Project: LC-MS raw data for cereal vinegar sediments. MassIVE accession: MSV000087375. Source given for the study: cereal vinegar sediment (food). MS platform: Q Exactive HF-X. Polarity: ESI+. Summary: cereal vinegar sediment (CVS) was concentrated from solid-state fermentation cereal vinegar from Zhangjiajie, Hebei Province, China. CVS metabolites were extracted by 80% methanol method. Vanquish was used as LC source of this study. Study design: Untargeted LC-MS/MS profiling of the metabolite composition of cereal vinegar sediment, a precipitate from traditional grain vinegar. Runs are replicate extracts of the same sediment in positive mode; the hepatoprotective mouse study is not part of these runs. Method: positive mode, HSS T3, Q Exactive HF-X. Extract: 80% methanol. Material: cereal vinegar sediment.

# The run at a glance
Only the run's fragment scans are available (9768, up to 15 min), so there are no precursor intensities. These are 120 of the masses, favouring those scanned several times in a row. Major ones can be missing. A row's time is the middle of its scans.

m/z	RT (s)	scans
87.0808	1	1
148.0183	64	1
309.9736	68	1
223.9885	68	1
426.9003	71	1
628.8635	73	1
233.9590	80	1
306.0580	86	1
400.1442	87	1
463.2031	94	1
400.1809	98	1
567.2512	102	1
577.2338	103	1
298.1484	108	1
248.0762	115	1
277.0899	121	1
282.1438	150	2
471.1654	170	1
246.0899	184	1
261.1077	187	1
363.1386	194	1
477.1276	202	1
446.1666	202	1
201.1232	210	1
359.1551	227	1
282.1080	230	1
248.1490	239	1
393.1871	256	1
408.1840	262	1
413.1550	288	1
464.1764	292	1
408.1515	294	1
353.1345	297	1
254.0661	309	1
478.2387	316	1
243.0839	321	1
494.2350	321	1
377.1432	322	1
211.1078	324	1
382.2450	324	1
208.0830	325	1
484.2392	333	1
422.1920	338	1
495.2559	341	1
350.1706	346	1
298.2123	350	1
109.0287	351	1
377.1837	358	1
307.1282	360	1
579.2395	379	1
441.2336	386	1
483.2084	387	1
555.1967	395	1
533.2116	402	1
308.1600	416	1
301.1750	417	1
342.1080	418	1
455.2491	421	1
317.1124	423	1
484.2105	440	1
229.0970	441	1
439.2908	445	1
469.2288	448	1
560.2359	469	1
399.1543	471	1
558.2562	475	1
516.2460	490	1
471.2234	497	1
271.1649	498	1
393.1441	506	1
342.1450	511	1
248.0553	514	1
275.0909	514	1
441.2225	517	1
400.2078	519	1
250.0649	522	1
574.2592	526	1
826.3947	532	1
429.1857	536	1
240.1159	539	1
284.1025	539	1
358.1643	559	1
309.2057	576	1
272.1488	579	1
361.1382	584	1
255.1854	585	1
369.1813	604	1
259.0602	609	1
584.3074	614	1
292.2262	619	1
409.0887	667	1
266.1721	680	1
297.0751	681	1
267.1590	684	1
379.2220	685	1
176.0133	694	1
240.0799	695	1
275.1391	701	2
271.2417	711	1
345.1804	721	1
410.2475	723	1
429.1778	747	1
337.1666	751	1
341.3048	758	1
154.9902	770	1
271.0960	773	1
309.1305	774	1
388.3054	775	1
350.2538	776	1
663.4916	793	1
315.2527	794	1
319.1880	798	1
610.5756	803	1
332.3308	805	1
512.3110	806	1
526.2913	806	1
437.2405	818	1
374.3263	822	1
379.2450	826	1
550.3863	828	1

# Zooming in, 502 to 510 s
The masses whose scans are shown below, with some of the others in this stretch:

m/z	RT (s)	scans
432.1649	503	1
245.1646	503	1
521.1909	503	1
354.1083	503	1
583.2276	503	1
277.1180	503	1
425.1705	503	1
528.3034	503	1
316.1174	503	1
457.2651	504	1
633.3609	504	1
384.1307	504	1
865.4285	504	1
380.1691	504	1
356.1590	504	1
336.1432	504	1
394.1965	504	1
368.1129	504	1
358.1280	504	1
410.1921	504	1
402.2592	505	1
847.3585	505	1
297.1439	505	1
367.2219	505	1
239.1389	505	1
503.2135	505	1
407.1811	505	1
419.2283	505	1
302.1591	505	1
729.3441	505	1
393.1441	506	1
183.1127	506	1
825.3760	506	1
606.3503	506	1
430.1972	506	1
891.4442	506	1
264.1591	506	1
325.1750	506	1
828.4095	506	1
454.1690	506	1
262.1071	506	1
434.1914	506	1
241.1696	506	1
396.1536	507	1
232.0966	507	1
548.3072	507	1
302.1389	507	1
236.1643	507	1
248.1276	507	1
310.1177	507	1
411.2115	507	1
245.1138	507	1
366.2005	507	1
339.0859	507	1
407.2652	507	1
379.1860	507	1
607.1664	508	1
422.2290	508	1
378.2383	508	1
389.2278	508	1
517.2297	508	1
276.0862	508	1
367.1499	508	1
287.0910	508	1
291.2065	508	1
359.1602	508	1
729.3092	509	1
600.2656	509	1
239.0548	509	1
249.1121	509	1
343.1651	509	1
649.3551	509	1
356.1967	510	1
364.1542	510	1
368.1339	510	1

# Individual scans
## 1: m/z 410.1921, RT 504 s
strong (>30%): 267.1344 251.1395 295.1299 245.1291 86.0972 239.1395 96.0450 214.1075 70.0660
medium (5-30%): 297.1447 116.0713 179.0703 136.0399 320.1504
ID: C19H28N3O7+; most likely C19H27N3O7 as [M+H]+. No structure assigned.
Assigned peaks:
320.1504 C17H22NO5+ (loss of C2H6N2O2)
295.1299 C14H19N2O5+
267.1344 C13H19N2O4+
251.1395 C13H19N2O3+
245.1291 C14H17N2O2+
239.1395 C12H19N2O3+
214.1075 C10H16NO4+
179.0703 C10H11O3+
136.0399 C7H6NO2+
116.0713 C5H10NO2+
96.0450 C5H6NO+
86.0972 C5H12N+
70.0660 C4H8N+

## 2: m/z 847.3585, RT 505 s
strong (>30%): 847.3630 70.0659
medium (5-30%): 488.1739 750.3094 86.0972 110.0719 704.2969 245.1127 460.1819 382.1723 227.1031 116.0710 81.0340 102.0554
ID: By mass alone: 116.0710 C5H10NO2+, 110.0719 C5H8N3+, 102.0554 C4H8NO2+, 86.0972 C5H12N+, 81.0340 C5H5O+, 70.0659 C4H8N+. Possible markers: 110.0719 (histidine immonium), 86.0972 (leucine or isoleucine immonium), 70.0659 (proline immonium).

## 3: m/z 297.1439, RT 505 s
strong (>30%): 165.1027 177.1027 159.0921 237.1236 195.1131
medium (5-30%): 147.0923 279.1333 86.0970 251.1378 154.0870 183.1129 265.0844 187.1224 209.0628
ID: Ion formula C14H21N2O5+; adduct and structure open.
Assigned peaks:
237.1236 C12H17N2O3+ (loss of C2H4O2)
195.1131 C10H15N2O2+
183.1129 C9H15N2O2+
177.1027 C10H13N2O+
165.1027 C9H13N2O+
159.0921 C10H11N2+
154.0870 C8H12NO2+
147.0923 C9H11N2+
86.0970 C5H12N+

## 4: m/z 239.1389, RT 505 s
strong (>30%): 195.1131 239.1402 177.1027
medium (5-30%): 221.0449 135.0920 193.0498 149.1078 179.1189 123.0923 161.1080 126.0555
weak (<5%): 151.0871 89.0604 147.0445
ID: Ion formula C12H19N2O3+; adduct and structure open.
Assigned peaks:
239.1402 C12H19N2O3+ precursor
195.1131 C10H15N2O2+ (loss of C2H4O)
179.1189 C10H15N2O+ (loss of C2H4O2)
177.1027 C10H13N2O+ (loss of C2H6O2)
161.1080 C10H13N2+ (loss of C2H6O3)
151.0871 C8H11N2O+ (loss of C4H8O2)
149.1078 C9H13N2+ (loss of C3H6O3)
135.0920 C8H11N2+
126.0555 C6H8NO2+
123.0923 C7H11N2+

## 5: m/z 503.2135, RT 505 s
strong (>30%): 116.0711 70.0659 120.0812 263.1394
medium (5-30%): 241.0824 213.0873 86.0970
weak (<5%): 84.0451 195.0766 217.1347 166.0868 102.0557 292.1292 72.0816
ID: Ion formula C24H31N4O8+; adduct and structure open. Likely class: Polypeptides.
Assigned peaks:
263.1394 C14H19N2O3+
241.0824 C10H13N2O5+
213.0873 C9H13N2O4+
120.0812 C8H10N+
116.0711 C5H10NO2+
86.0970 C5H12N+
70.0659 C4H8N+

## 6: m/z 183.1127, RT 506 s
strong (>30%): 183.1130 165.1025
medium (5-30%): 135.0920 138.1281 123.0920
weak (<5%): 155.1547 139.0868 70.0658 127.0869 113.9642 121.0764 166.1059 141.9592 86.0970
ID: Ion formula C9H15N2O2+; adduct and structure open.
Assigned peaks:
183.1130 C9H15N2O2+ precursor
165.1025 C9H13N2O+ (loss of H2O)
139.0868 C7H11N2O+ (loss of C2H4O)
135.0920 C8H11N2+ (loss of CH4O2)
123.0920 C7H11N2+ (loss of C2H4O2)
70.0658 C4H8N+

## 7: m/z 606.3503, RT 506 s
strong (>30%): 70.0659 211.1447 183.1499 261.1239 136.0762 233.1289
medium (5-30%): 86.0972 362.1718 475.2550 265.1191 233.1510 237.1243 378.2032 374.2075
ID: C30H48N5O8+; most likely C30H47N5O8 as [M+H]+. No structure assigned. Likely class: Polypeptides.
Assigned peaks:
378.2032 C19H28N3O5+
374.2075 C17H30N2O7+•
362.1718 C18H24N3O5+
265.1191 C13H17N2O4+
261.1239 C14H17N2O3+
237.1243 C12H17N2O3+
233.1510 C10H21N2O4+
233.1289 C13H17N2O2+
211.1447 C11H19N2O2+
183.1499 C10H19N2O+
136.0762 C8H10NO+
86.0972 C5H12N+
70.0659 C4H8N+

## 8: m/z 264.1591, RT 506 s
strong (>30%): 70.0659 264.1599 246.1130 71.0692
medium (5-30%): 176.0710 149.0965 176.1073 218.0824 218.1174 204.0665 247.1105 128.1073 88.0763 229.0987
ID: Ion formula C15H22NO3+; adduct and structure open.
Assigned peaks:
264.1599 C15H22NO3+ precursor
176.1073 C11H14NO+ (loss of C4H8O2)
176.0710 C10H10NO2+ (loss of C5H12O)
149.0965 C10H13O+
128.1073 C7H14NO+
88.0763 C4H10NO+
70.0659 C4H8N+

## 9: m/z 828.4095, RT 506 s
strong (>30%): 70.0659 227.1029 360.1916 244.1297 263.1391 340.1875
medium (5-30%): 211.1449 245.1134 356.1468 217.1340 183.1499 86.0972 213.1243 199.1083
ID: By mass alone: 86.0972 C5H12N+, 70.0659 C4H8N+. Possible markers: 86.0972 (leucine or isoleucine immonium), 70.0659 (proline immonium).

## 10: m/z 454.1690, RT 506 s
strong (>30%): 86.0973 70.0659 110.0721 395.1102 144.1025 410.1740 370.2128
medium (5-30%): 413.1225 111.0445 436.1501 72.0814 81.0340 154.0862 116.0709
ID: By mass alone: 144.1025 C7H14NO2+, 116.0709 C5H10NO2+, 111.0445 C6H7O2+, 110.0721 C5H8N3+, 86.0973 C5H12N+, 81.0340 C5H5O+, 72.0814 C4H10N+, 70.0659 C4H8N+. Possible markers: 110.0721 (histidine immonium), 86.0973 (leucine or isoleucine immonium), 70.0659 (proline immonium).

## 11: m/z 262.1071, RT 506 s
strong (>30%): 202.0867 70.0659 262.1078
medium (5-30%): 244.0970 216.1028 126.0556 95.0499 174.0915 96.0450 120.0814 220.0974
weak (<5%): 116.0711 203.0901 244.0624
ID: C14H16NO4+; most likely C14H15NO4 as [M+H]+. No structure assigned.
Assigned peaks:
262.1078 C14H16NO4+ precursor
244.0970 C14H14NO3+ (loss of H2O)
220.0974 C12H14NO3+ (loss of C2H2O)
216.1028 C13H14NO2+ (loss of CH2O2)
202.0867 C12H12NO2+ (loss of C2H4O2)
174.0915 C11H12NO+ (loss of C3H4O3)
126.0556 C6H8NO2+
120.0814 C8H10N+
96.0450 C5H6NO+
95.0499 C6H7O+
70.0659 C4H8N+

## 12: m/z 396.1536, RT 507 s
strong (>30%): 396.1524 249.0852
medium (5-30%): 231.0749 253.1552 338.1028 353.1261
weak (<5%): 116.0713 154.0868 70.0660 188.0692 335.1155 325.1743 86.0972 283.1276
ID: Best ion formula, uncertain: C19H23N3NaO5+.
Assigned peaks:
396.1524 C19H23N3NaO5+ precursor
253.1552 C13H21N2O3+
249.0852 C10H14N2NaO4+
231.0749 C10H12N2NaO3+
188.0692 C9H11NNaO2+
154.0868 C8H12NO2+
116.0713 C5H10NO2+
70.0660 C4H8N+

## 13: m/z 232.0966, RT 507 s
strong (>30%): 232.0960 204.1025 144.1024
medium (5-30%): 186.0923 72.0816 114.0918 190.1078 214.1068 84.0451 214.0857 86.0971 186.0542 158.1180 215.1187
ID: Mass differences fit CO to 204.1025, CH2O2 to 186.0923. Tentative formulas, best first: C13H14NO3+ 0.96. If right, neutral C13H13NO3, [M+H]+. Assuming C13H14NO3+: fragments: 204.1025 C12H14NO2+, 186.0923 C12H12NO+, 84.0451 C4H6NO+.

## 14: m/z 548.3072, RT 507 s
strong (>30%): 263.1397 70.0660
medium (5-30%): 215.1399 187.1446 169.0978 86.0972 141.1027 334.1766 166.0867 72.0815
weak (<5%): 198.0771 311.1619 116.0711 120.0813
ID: C27H42N5O7+; most likely C27H41N5O7 as [M+H]+. No structure assigned. Likely class: Polypeptides.
Assigned peaks:
334.1766 C17H24N3O4+
311.1619 C15H23N2O5+
263.1397 C14H19N2O3+
215.1399 C10H19N2O3+
198.0771 C9H12NO4+
187.1446 C9H19N2O2+
169.0978 C8H13N2O2+
166.0867 C9H12NO2+
141.1027 C7H13N2O+
86.0972 C5H12N+
72.0815 C4H10N+
70.0660 C4H8N+
Chance of each structure for C27H41N5O7 [M+H]+:
CCC(C)C(NC(=O)C(N)C(C)O)C(=O)NC(C)C(=O)N1CCCC1C(=O)NC(Cc1ccccc1)C(=O)O (in silico), p=5%
CC(C)CC(NC(=O)C(N)C(C)O)C(=O)NC(C)C(=O)N1CCCC1C(=O)NC(Cc1ccccc1)C(=O)O (in silico), p=5%
other, p=90%

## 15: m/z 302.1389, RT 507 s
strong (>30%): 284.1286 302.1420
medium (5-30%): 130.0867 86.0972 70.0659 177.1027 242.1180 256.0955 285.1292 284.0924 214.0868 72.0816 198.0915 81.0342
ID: Ion formula C17H20NO4+; adduct and structure open.
Assigned peaks:
302.1420 C17H20NO4+ precursor
284.1286 C17H18NO3+ (loss of H2O)
242.1180 C15H16NO2+ (loss of C2H4O2)
214.0868 C13H12NO2+ (loss of C4H8O2)
198.0915 C13H12NO+
130.0867 C6H12NO2+
86.0972 C5H12N+
81.0342 C5H5O+
72.0816 C4H10N+
70.0659 C4H8N+

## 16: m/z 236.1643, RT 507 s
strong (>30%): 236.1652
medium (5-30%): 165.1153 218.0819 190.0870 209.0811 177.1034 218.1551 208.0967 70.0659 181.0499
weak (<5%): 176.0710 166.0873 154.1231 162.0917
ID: C14H22NO2+; most likely C14H21NO2 as [M+H]+. No structure assigned.

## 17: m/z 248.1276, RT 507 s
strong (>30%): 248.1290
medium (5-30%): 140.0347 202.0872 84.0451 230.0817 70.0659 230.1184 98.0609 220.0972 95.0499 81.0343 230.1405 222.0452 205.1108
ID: Ion formula C14H18NO3+; adduct and structure open.
Assigned peaks:
248.1290 C14H18NO3+ precursor
230.1184 C14H16NO2+ (loss of H2O)
220.0972 C12H14NO3+ (loss of C2H4)
205.1108 C12H15NO2+•
202.0872 C12H12NO2+ (loss of C2H6O)
140.0347 C6H6NO3+
98.0609 C5H8NO+
95.0499 C6H7O+
84.0451 C4H6NO+
81.0343 C5H5O+
70.0659 C4H8N+

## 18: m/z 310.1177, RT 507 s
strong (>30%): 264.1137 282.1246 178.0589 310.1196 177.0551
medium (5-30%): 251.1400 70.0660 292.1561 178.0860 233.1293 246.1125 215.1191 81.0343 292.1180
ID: Likely calcium adduct ion: CaC11H23N2O4Na+.

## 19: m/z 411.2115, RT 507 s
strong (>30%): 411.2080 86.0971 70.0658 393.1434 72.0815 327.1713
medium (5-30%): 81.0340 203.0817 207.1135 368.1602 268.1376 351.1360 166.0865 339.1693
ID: By mass alone: 86.0971 C5H12N+, 81.0340 C5H5O+, 72.0815 C4H10N+, 70.0658 C4H8N+. Possible markers: 86.0971 (leucine or isoleucine immonium), 70.0658 (proline immonium).

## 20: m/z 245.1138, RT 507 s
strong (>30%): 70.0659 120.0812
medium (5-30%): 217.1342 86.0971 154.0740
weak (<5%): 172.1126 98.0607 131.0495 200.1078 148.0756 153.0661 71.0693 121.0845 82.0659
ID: C10H17N2O5+; most likely C10H16N2O5 as [M+H]+. No structure assigned. Likely class: Carboxylic acids and derivatives.
Assigned peaks:
154.0740 C7H10N2O2+•
120.0812 C8H10N+
86.0971 C5H12N+
70.0659 C4H8N+
Chance of each structure for C10H16N2O5 [M+H]+:
Prolylglutamic acid, O=C(O)CCC(NC(=O)C1CCCN1)C(=O)O, p=41%
other, p=59%

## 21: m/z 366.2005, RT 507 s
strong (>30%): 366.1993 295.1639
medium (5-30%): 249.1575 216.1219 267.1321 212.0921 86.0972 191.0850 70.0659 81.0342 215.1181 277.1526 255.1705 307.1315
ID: By mass alone: 86.0972 C5H12N+, 81.0342 C5H5O+, 70.0659 C4H8N+.

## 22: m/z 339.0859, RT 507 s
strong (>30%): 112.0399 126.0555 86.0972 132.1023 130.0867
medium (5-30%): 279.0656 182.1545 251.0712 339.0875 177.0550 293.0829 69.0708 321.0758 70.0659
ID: Mass differences fit H2O to 321.0758, CH2O2 to 293.0829, C2H4O2 to 279.0656. By mass alone: 132.1023 C6H14NO2+, 130.0867 C6H12NO2+, 126.0555 C6H8NO2+, 112.0399 C5H6NO2+, 86.0972 C5H12N+, 70.0659 C4H8N+. Possible markers: 86.0972 (leucine or isoleucine immonium). Tentative formulas, best first: C11H19N2O8S+ 0.22.

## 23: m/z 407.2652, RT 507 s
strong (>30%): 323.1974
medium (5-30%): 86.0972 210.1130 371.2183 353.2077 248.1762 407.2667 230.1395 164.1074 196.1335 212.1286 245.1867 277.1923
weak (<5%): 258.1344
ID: Best ion formula, uncertain: C21H35N4O4+.
Assigned peaks:
407.2667 C21H35N4O4+ precursor
323.1974 C17H27N2O4+ (loss of C4H8N2)
277.1923 C16H25N2O2+
248.1762 C14H22N3O+
245.1867 C12H25N2O3+
230.1395 C11H20NO4+
212.1286 C11H18NO3+
210.1130 C11H16NO3+
196.1335 C11H18NO2+
164.1074 C10H14NO+
86.0972 C5H12N+

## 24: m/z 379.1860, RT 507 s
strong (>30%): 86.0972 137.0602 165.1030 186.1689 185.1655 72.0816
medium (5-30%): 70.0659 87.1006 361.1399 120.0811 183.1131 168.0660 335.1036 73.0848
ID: By mass alone: 168.0660 C8H10NO3+, 165.1030 C9H13N2O+, 120.0811 C8H10N+, 86.0972 C5H12N+, 72.0816 C4H10N+, 70.0659 C4H8N+. Possible markers: 120.0811 (phenylalanine immonium), 86.0972 (leucine or isoleucine immonium), 70.0659 (proline immonium). Tentative formulas, best first: C19H27N2O6+ 0.45.

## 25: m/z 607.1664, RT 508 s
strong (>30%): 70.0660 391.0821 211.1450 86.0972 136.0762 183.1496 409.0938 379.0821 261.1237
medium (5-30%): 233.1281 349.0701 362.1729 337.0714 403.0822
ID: By mass alone: 136.0762 C8H10NO+, 86.0972 C5H12N+. Possible markers: 136.0762 (tyrosine immonium), 86.0972 (leucine or isoleucine immonium).

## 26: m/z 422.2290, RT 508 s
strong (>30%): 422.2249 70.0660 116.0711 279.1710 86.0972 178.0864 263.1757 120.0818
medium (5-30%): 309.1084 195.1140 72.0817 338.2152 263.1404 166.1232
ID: By mass alone: 166.1232 C10H16NO+, 116.0711 C5H10NO2+, 86.0972 C5H12N+. Possible markers: 86.0972 (leucine or isoleucine immonium).

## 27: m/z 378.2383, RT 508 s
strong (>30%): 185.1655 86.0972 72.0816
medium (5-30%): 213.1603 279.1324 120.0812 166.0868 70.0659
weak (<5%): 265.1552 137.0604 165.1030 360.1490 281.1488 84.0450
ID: C20H32N3O4+; most likely C20H31N3O4 as [M+H]+. No structure assigned. Likely class: Polypeptides.
Assigned peaks:
265.1552 C14H21N2O3+
213.1603 C11H21N2O2+
185.1655 C10H21N2O+
166.0868 C9H12NO2+
137.0604 C8H9O2+
120.0812 C8H10N+
86.0972 C5H12N+
72.0816 C4H10N+
70.0659 C4H8N+
Chance of each structure for C20H31N3O4 [M+H]+:
Ile-Val-Phe, CCC(C)C(N)C(=O)NC(C(=O)NC(Cc1ccccc1)C(=O)O)C(C)C, p=44%
Leu-Val-Phe, CC(C)CC(N)C(=O)NC(C(=O)NC(Cc1ccccc1)C(=O)O)C(C)C, p=4%
Val-Ile-Phe, CCC(C)C(NC(=O)C(N)C(C)C)C(=O)NC(Cc1ccccc1)C(=O)O, p=3%
other, p=49%

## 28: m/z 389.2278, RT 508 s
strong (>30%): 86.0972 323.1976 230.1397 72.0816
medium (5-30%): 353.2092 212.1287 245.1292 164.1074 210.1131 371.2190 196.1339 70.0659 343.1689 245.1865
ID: Best ion formula, uncertain: C18H33N2O7+.
Assigned peaks:
371.2190 C18H31N2O6+ (loss of H2O)
353.2092 C18H29N2O5+ (loss of 2 H2O)
323.1976 C17H27N2O4+
245.1865 C12H25N2O3+
230.1397 C11H20NO4+
212.1287 C11H18NO3+
210.1131 C11H16NO3+
196.1339 C11H18NO2+
164.1074 C10H14NO+
86.0972 C5H12N+
72.0816 C4H10N+
70.0659 C4H8N+

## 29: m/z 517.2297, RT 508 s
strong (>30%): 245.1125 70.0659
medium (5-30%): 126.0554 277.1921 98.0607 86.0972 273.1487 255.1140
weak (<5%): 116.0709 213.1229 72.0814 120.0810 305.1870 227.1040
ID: By mass alone: 126.0554 C6H8NO2+, 98.0607 C5H8NO+, 86.0972 C5H12N+, 70.0659 C4H8N+. Possible markers: 70.0659 (proline immonium).

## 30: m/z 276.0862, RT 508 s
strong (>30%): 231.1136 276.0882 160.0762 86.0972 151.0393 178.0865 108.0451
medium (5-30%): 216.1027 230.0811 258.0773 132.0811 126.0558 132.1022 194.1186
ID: Ion formula C14H14NO5+; adduct and structure open.
Assigned peaks:
276.0882 C14H14NO5+ precursor
258.0773 C14H12NO4+ (loss of H2O)
178.0865 C10H12NO2+ (loss of C4H2O3)
160.0762 C10H10NO+
151.0393 C8H7O3+
132.0811 C9H10N+
126.0558 C6H8NO2+
108.0451 C6H6NO+

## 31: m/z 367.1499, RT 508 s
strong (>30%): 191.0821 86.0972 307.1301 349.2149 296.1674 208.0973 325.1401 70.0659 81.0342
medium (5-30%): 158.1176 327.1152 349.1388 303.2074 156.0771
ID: Mass differences fit C2H2O to 325.1401, C2H4O2 to 307.1301. Tentative formulas, best first: C17H23N2O7+ 0.89. If right, neutral C17H22N2O7, [M+H]+. Assuming C17H23N2O7+: assigned product ions: 325.1401 C15H21N2O6+, 307.1301 C15H19N2O5+, 208.0973 C11H14NO3+, 191.0821 C10H11N2O2+, 158.1176 C8H16NO2+, 86.0972 C5H12N+, 81.0342 C5H5O+, 70.0659 C4H8N+.

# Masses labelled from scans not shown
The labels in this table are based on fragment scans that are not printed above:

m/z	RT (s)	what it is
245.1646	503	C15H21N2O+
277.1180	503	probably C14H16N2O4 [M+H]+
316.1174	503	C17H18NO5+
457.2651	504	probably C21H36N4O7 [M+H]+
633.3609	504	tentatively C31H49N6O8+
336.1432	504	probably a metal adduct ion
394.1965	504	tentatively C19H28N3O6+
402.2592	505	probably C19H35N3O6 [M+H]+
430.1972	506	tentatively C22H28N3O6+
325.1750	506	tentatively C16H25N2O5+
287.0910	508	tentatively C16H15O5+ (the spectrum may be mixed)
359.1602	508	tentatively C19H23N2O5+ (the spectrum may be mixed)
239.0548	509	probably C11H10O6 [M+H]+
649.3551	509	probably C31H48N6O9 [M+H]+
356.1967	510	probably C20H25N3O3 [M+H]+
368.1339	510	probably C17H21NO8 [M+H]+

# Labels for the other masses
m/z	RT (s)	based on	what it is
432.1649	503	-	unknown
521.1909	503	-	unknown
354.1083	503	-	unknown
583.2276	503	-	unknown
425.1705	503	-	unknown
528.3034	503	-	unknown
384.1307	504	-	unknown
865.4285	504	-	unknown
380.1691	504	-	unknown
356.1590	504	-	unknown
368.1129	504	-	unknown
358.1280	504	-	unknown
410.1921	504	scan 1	probably C19H27N3O7 [M+H]+
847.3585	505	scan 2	unknown
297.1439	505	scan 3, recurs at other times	C14H21N2O5+ (perhaps background, or a peak's tail)
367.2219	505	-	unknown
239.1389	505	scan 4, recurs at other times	C12H19N2O3+ (perhaps background, or a peak's tail)
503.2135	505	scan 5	C24H31N4O8+
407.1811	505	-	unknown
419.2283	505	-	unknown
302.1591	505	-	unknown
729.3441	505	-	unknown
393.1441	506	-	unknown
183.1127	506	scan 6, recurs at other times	C9H15N2O2+ (perhaps background, or a peak's tail)
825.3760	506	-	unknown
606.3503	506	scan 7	probably C30H47N5O8 [M+H]+
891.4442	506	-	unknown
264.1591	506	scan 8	C15H22NO3+
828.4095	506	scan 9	unknown
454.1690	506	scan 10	unknown
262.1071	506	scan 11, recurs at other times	probably C14H15NO4 [M+H]+ (perhaps background, or a peak's tail)
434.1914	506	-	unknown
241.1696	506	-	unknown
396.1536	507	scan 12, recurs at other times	tentatively C19H23N3NaO5+ (perhaps background, or a peak's tail)
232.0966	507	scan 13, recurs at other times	unknown (perhaps background, or a peak's tail)
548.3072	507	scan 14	probably C27H41N5O7 [M+H]+
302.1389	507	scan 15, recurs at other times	C17H20NO4+ (perhaps background, or a peak's tail)
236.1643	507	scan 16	probably C14H21NO2 [M+H]+
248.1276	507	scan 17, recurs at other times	C14H18NO3+ (perhaps background, or a peak's tail)
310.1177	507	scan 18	probably a calcium adduct ion
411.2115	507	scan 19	unknown
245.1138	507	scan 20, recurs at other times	probably C10H16N2O5 [M+H]+ (perhaps background, or a peak's tail)
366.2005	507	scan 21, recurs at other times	unknown (perhaps background, or a peak's tail)
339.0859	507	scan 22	unknown
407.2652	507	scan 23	tentatively C21H35N4O4+
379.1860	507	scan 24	unknown
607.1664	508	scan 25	unknown
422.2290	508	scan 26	unknown
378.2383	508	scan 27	probably C20H31N3O4 [M+H]+
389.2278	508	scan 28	tentatively C18H33N2O7+
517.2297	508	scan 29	unknown
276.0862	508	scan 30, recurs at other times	C14H14NO5+ (perhaps background, or a peak's tail)
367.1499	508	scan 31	unknown
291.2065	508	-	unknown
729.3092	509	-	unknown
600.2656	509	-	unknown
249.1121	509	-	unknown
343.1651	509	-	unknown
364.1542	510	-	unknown